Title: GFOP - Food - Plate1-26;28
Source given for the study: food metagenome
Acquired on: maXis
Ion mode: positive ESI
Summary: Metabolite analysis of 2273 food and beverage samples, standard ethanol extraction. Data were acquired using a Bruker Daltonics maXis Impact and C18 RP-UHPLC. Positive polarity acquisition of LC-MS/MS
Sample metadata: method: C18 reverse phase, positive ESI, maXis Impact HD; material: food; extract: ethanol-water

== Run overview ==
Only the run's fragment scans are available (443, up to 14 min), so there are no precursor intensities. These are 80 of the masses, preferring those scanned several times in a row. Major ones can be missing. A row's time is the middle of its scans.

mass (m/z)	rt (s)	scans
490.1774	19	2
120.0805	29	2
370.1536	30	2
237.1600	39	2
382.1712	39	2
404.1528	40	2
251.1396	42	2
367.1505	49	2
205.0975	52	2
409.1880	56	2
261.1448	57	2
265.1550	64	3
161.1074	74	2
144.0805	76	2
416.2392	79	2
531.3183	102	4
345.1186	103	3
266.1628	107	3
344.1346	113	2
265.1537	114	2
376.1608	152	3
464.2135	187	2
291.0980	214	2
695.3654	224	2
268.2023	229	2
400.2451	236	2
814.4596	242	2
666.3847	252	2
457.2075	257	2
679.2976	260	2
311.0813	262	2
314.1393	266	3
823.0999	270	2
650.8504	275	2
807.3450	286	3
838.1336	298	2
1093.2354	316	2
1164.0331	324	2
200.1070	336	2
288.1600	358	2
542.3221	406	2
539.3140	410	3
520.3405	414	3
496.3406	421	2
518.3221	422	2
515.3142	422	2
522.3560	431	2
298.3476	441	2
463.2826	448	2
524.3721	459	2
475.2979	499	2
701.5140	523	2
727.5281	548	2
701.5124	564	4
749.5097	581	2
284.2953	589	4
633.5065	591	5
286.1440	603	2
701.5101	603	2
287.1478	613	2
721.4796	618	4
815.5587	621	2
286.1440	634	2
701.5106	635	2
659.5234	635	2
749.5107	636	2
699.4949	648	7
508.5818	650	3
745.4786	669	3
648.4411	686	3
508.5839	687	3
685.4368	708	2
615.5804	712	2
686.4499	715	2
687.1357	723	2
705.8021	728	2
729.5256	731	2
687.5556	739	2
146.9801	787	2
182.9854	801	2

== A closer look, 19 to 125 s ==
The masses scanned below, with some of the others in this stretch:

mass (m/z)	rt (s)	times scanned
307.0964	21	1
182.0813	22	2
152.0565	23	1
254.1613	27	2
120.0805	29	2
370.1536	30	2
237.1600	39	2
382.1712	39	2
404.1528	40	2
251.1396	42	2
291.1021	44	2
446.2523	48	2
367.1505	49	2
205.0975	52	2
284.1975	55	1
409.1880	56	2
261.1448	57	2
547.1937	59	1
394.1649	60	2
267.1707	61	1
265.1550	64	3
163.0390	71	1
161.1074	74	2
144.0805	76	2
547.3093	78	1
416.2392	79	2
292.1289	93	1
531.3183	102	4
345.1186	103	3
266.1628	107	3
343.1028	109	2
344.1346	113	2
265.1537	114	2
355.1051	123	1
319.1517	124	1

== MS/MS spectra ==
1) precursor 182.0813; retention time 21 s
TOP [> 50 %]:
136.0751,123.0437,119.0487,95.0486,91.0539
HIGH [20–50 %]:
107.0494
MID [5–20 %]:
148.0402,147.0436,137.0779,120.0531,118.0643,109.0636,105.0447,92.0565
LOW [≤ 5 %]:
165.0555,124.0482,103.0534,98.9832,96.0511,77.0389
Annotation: [M+H]+ of Tyrosine (C9H11NO3); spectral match. NC(Cc1ccc(O)cc1)C(=O)O.
Annotated peaks:
- 77.0389: C6H5+ phenyl
- 91.0539: C7H7+ benzyl/tropylium
- 95.0486: C6H7O+ loss of C3H5NO2
- 103.0534: C8H7+ loss of CH5NO3
- 107.0494: C7H7O+ hydroxybenzyl
- 118.0643: C8H8N+ loss of CH2O2 + H2O
- 119.0487: C8H7O+ loss of CH5NO2
- 123.0437: C7H7O2+ loss of C2H5NO
- 136.0751: C8H10NO+ tyrosine immonium
- 147.0436: C9H7O2+ loss of H2O + NH3

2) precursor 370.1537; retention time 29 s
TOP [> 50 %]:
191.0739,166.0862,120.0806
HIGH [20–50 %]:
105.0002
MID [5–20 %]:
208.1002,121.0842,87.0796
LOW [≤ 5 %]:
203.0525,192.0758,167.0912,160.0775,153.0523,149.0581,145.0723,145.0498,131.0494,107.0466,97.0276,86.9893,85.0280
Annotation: C14H28NO8S+; most likely C14H27NO8S as [M+H]+. No structure assigned. This scan alone may not settle the call.
Annotated peaks:
- 85.0280: C4H5O2+
- 87.0796: C5H11O+
- 105.0002: C3H5O2S+
- 120.0806: C8H10N+
- 166.0862: C9H12NO2+
- 191.0739: C8H15O3S+ loss of C6H13NO5
- 208.1002: C8H18NO3S+ loss of C6H10O5

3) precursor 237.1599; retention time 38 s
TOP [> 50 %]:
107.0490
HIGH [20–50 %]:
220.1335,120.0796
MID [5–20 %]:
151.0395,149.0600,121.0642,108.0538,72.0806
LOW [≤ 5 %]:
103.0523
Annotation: [M+H]+ of C13H20N2O2; best candidate, uncertain: N-(4-aminobutyl)-3-(4-hydroxyphenyl)propanimidic acid, NCCCCNC(=O)CCc1ccc(O)cc1.
Annotated peaks:
- 72.0806: C4H10N+ loss of C9H11NO2
- 107.0490: C7H7O+ loss of C6H14N2O
- 120.0796: C8H10N+ loss of C5H11NO2
- 121.0642: C8H9O+ loss of C5H12N2O
- 149.0600: C9H9O2+ loss of C4H12N2
- 220.1335: C13H18NO2+ loss of NH3
Structure candidates for C13H20N2O2 [M+H]+, most likely first:
- N-(4-aminobutyl)-3-(4-hydroxyphenyl)propanimidic acid, NCCCCNC(=O)CCc1ccc(O)cc1 (62%)
- N-(4-aminobutyl)-3-(2-hydroxyphenyl)propanamide, NCCCCNC(=O)CCc1ccccc1O (3%)
- something else (35%)

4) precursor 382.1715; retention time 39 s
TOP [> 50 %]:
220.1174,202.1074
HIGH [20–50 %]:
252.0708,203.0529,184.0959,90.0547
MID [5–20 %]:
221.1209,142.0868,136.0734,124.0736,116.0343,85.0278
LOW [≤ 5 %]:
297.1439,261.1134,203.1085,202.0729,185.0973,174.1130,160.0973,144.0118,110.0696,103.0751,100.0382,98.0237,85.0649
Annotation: Tentatively CC(C)(COC1OC(CO)C(O)C(O)C1O)C(O)C(=O)NCCC(=O)O or a related isomer (C15H27NO10, [M+H]+).
Annotated peaks:
- 85.0278: C4H5O2+
- 90.0547: C3H8NO2+
- 116.0343: C4H6NO3+
- 142.0868: C7H12NO2+
- 174.1130: C8H16NO3+
- 184.0959: C9H14NO3+ loss of C6H14O7
- 202.1074: C9H16NO4+ loss of C6H12O6
- 220.1174: C9H18NO5+ loss of C6H10O5
- 252.0708: C8H14NO8+ loss of C7H14O2
Structure candidates for C15H27NO10 [M+H]+, most likely first:
- CC(C)(COC1OC(CO)C(O)C(O)C1O)C(O)C(=O)NCCC(=O)O (24%)
- something else (76%)

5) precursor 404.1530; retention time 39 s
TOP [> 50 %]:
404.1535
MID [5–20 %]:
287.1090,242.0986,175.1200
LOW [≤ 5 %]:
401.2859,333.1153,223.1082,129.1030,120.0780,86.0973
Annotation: Appears at about the same time as scan 4, and together they fit one molecule, C15H27NO10, as [M+H]+ there and [M+Na]+ here. That would make the ion C15H27NNaO10+.
Annotated peaks:
- 120.0780: C6H11NNa+
- 242.0986: C9H17NNaO5+ loss of C6H10O5
- 287.1090: C11H20NaO7+ loss of C4H7NO3
- 333.1153: C12H22NaO9+ loss of C3H5NO
- 404.1535: C15H27NNaO10+ (precursor)
Structure candidates for C15H27NO10 [M+Na]+, most likely first:
- CC(C)(COC1OC(CO)C(O)C(O)C1O)C(O)C(=O)NCCC(=O)O (17%)
- something else (83%)

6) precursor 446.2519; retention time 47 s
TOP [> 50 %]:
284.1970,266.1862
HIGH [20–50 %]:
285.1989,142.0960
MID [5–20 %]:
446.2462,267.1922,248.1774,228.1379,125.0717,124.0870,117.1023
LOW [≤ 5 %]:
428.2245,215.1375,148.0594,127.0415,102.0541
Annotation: C20H36N3O8+; most likely C20H35N3O8 as [M+H]+. No structure assigned.
Annotated peaks:
- 102.0541: C4H8NO2+
- 117.1023: C5H13N2O+
- 124.0870: C6H10N3+
- 125.0717: C6H9N2O+
- 148.0594: C5H10NO4+
- 228.1379: C15H18NO+
- 266.1862: C14H24N3O2+ loss of C6H12O6
- 284.1970: C14H26N3O3+ loss of C6H10O5
- 446.2462: C20H36N3O8+ (precursor)

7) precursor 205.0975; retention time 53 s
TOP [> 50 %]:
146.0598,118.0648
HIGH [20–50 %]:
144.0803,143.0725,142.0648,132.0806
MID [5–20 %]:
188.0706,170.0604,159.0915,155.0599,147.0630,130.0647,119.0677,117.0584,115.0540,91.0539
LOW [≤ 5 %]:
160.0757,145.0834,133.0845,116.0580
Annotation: [M+H]+, C11H12N2O2, NC(Cc1c[nH]c2ccccc12)C(=O)O, Tryptophan [level 2] A positional isomer or stereoisomer could give the same spectrum.
Annotated peaks:
- 91.0539: C7H7+ loss of C4H6N2O2
- 115.0540: C9H7+ loss of C2H6N2O2
- 118.0648: C8H8N+ loss of C3H5NO2
- 130.0647: C9H8N+ indolylmethyl (quinolinium)
- 132.0806: C9H10N+ loss of C2H3NO2
- 142.0648: C10H8N+ loss of CH5NO2
- 143.0725: C10H9N+•
- 144.0803: C10H10N+ loss of CH3NO2
- 146.0598: C9H8NO+ loss of C2H5NO
- 159.0915: C10H11N2+ tryptophan immonium
- 170.0604: C11H8NO+ loss of H2O + NH3
- 188.0706: C11H10NO2+ loss of NH3

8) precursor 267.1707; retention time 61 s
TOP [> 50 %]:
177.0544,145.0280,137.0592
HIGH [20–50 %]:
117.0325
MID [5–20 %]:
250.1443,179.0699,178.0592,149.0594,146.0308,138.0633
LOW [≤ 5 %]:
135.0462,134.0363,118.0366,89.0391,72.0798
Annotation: Ion formula probably C14H23N2O3+.
Annotated peaks:
- 117.0325: C8H5O+
- 137.0592: C8H9O2+ loss of C6H14N2O
- 145.0280: C9H5O2+
- 149.0594: C9H9O2+ loss of C5H14N2O
- 179.0699: C10H11O3+ loss of C4H12N2
- 250.1443: C14H20NO3+ loss of NH3
Structure candidates, most likely first:
- COc1cc(CCC(=O)NCCCCN)ccc1O as [M+H]+ (15%)
- COc1cc(C=CC(=O)NCC(C)C)ccc1O as [M+NH4]+ (13%)
- N-butyl-3-(4-hydroxy-3-methoxyphenyl)prop-2-enamide, CCCCNC(=O)C=Cc1ccc(O)c(OC)c1 as [M+NH4]+ (4%)
- something else (68%)

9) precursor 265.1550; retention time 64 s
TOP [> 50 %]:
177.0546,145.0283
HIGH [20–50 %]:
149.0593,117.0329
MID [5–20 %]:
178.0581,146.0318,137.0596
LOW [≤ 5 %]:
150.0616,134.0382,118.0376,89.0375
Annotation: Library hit: Feruloylputrescine; C14H20N2O3; [M+H]+; COc1cc(C=CC(=O)NCCCCN)ccc1O. Belongs to Phenylpropanoids and polyketides / Cinnamic acids and derivatives.
Annotated peaks:
- 89.0375: C7H5+ loss of C7H16N2O3
- 117.0329: C8H5O+ loss of C6H16N2O2
- 145.0283: C9H5O2+
- 149.0593: C9H9O2+ loss of C5H12N2O
- 177.0546: C10H9O3+ feruloyl acylium

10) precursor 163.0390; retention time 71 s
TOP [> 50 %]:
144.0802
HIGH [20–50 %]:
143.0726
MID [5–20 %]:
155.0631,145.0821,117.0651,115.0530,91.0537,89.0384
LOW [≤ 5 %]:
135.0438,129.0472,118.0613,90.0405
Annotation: Ion formula probably C9H7O3+. Some main peaks are unassigned, so the spectrum may be mixed.

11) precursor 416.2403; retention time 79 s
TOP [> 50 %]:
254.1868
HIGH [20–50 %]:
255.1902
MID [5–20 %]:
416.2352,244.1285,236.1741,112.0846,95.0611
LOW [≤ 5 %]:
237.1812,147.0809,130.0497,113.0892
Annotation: C19H34N3O7+; most likely C19H33N3O7 as [M+H]+. No structure assigned.
Annotated peaks:
- 95.0611: C5H7N2+
- 236.1741: C13H22N3O+ loss of C6H12O6
- 244.1285: C10H18N3O4+ loss of C9H16O3
- 254.1868: C13H24N3O2+ loss of C6H10O5
- 416.2352: C19H34N3O7+ (precursor)

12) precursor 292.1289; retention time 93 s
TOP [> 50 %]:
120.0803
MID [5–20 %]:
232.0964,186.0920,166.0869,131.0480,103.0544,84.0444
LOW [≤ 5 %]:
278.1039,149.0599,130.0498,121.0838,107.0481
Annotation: The ion is C14H18N3O4+. This scan alone may not settle the call.
Annotated peaks:
- 84.0444: C4H6NO+
- 103.0544: C8H7+ loss of C6H11N3O4
- 120.0803: C8H10N+ loss of C6H8N2O4
- 166.0869: C9H12NO2+ loss of C5H6N2O2
- 186.0920: C12H12NO+ loss of C2H6N2O3
- 232.0964: C13H14NO3+ loss of CH4N2O

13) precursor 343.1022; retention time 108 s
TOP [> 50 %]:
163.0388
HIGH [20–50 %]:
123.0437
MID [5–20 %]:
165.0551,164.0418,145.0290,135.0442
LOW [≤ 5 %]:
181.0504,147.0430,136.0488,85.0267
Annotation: [M+H]+ of C15H18O9; probably Caffeic acid hexoside, O=C(C=Cc1ccc(O)c(O)c1)OC1OC(CO)C(O)C(O)C1O or a near isomer. Likely class: Cinnamic acids and derivatives.
Annotated peaks:
- 123.0437: C7H7O2+
- 135.0442: C8H7O2+
- 145.0290: C9H5O2+ loss of C6H14O7
- 163.0388: C9H7O3+ loss of C6H12O6
- 165.0551: C9H9O3+ loss of C6H10O6
Structure candidates for C15H18O9 [M+H]+, most likely first:
- Caffeic acid hexoside, O=C(C=Cc1ccc(O)c(O)c1)OC1OC(CO)C(O)C(O)C1O (50%)
- Caffeic acid 3-glucoside, O=C(O)C=Cc1ccc(O)c(OC2OC(CO)C(O)C(O)C2O)c1 (4%)
- something else (46%)

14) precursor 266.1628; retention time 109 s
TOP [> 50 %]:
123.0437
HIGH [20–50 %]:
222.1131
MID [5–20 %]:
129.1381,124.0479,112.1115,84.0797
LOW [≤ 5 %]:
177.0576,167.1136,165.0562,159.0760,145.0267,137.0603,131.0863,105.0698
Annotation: By mass alone: 129.1381 C7H17N2+, 112.1115 C7H14N+.

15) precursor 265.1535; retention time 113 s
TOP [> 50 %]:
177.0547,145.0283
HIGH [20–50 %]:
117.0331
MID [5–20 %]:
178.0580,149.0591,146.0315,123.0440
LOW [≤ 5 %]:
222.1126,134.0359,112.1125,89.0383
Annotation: [M+H]+ of Feruloylputrescine (C14H20N2O3); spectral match. COc1cc(C=CC(=O)NCCCCN)ccc1O Regioisomers cannot be ruled out by MS2.
Annotated peaks:
- 89.0383: C7H5+ loss of C7H16N2O3
- 117.0331: C8H5O+ loss of C6H16N2O2
- 145.0283: C9H5O2+
- 149.0591: C9H9O2+ loss of C5H12N2O
- 177.0547: C10H9O3+ feruloyl acylium

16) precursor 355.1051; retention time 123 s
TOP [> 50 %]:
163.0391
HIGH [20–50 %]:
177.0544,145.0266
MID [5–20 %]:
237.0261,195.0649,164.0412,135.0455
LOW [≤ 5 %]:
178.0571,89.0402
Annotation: [M+H]+ of C16H18O9; probably Chlorogenic Acid, O=C(C=Cc1ccc(O)c(O)c1)OC1CC(O)(C(=O)O)CC(O)C1O or a near isomer.
Annotated peaks:
- 163.0391: C9H7O3+ loss of C7H12O6
- 177.0544: C10H9O3+ loss of C6H10O6
- 195.0649: C10H11O4+ loss of C6H8O5
Structure candidates for C16H18O9 [M+H]+, most likely first:
- Chlorogenic Acid, O=C(C=Cc1ccc(O)c(O)c1)OC1CC(O)(C(=O)O)CC(O)C1O (39%)
- Cryptochlorogenic acid, O=C(C=Cc1ccc(O)c(O)c1)OC1C(O)CC(O)(C(=O)O)CC1O (3%)
- 1-Caffeoylquinic acid, O=C(C=Cc1ccc(O)c(O)c1)OC1(C(=O)O)CC(O)C(O)C(O)C1 (3%)
- something else (55%)

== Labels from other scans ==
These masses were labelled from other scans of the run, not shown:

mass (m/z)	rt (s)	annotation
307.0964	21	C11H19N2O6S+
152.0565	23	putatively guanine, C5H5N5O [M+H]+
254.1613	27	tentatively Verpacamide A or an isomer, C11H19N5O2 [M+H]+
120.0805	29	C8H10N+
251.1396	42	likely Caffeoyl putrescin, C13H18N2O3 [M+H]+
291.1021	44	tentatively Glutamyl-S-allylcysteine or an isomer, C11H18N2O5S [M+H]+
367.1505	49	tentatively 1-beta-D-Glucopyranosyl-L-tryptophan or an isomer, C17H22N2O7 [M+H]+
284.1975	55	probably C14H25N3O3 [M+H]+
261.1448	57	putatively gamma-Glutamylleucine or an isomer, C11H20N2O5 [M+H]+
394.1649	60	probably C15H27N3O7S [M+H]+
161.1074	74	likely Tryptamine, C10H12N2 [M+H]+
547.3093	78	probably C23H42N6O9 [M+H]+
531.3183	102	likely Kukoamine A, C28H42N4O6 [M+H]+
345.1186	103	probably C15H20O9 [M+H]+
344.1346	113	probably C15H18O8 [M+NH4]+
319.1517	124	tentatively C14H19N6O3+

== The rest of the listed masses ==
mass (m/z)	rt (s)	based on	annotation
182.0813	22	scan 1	putatively Tyrosine, C9H11NO3 [M+H]+
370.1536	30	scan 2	probably C14H27NO8S [M+H]+
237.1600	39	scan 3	tentatively N-(4-aminobutyl)-3-(4-hydroxyphenyl)propanimidic acid, C13H20N2O2 [M+H]+
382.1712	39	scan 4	tentatively CC(C)(COC1OC(CO)C(O)C(O)C1O)C(O)C(=O)NCCC(=O)O or an isomer, C15H27NO10 [M+H]+
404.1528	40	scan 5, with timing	probably [M+Na]+ of the molecule that gives 382.1712 (C15H27NO10)
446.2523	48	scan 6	probably C20H35N3O8 [M+H]+
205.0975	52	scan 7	putatively Tryptophan, C11H12N2O2 [M+H]+
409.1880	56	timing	probably [2M+H]+ of the molecule that gives 205.0975 (putatively Tryptophan)
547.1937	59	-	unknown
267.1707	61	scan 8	tentatively C14H23N2O3+
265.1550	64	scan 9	putatively Feruloylputrescine, C14H20N2O3 [M+H]+
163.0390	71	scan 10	tentatively C9H7O3+ (the spectrum may be mixed)
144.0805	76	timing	probably [M+H-NH3]+ of the molecule that gives 161.1074 (likely Tryptamine)
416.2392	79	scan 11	probably C19H33N3O7 [M+H]+
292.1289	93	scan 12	probably C14H18N3O4+
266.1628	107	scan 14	unknown
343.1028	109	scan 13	likely Caffeic acid hexoside or an isomer, C15H18O9 [M+H]+
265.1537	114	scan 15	putatively Feruloylputrescine, C14H20N2O3 [M+H]+
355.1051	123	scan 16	likely Chlorogenic Acid or an isomer, C16H18O9 [M+H]+

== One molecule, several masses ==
- At 39 s, 2 masses probably come from one molecule, tentatively CC(C)(COC1OC(CO)C(O)C(O)C1O)C(O)C(=O)NCCC(=O)O or an isomer (C15H27NO10): 382.1712 [M+H]+ and 404.1528 [M+Na]+.
- At 52 s, 2 masses probably come from one molecule, putatively Tryptophan (C11H12N2O2): 205.0975 [M+H]+ and 409.1880 [2M+H]+.
- At 74 s, 2 masses probably come from one molecule, likely Tryptamine (C10H12N2): 161.1074 [M+H]+ and 144.0805 [M+H-NH3]+.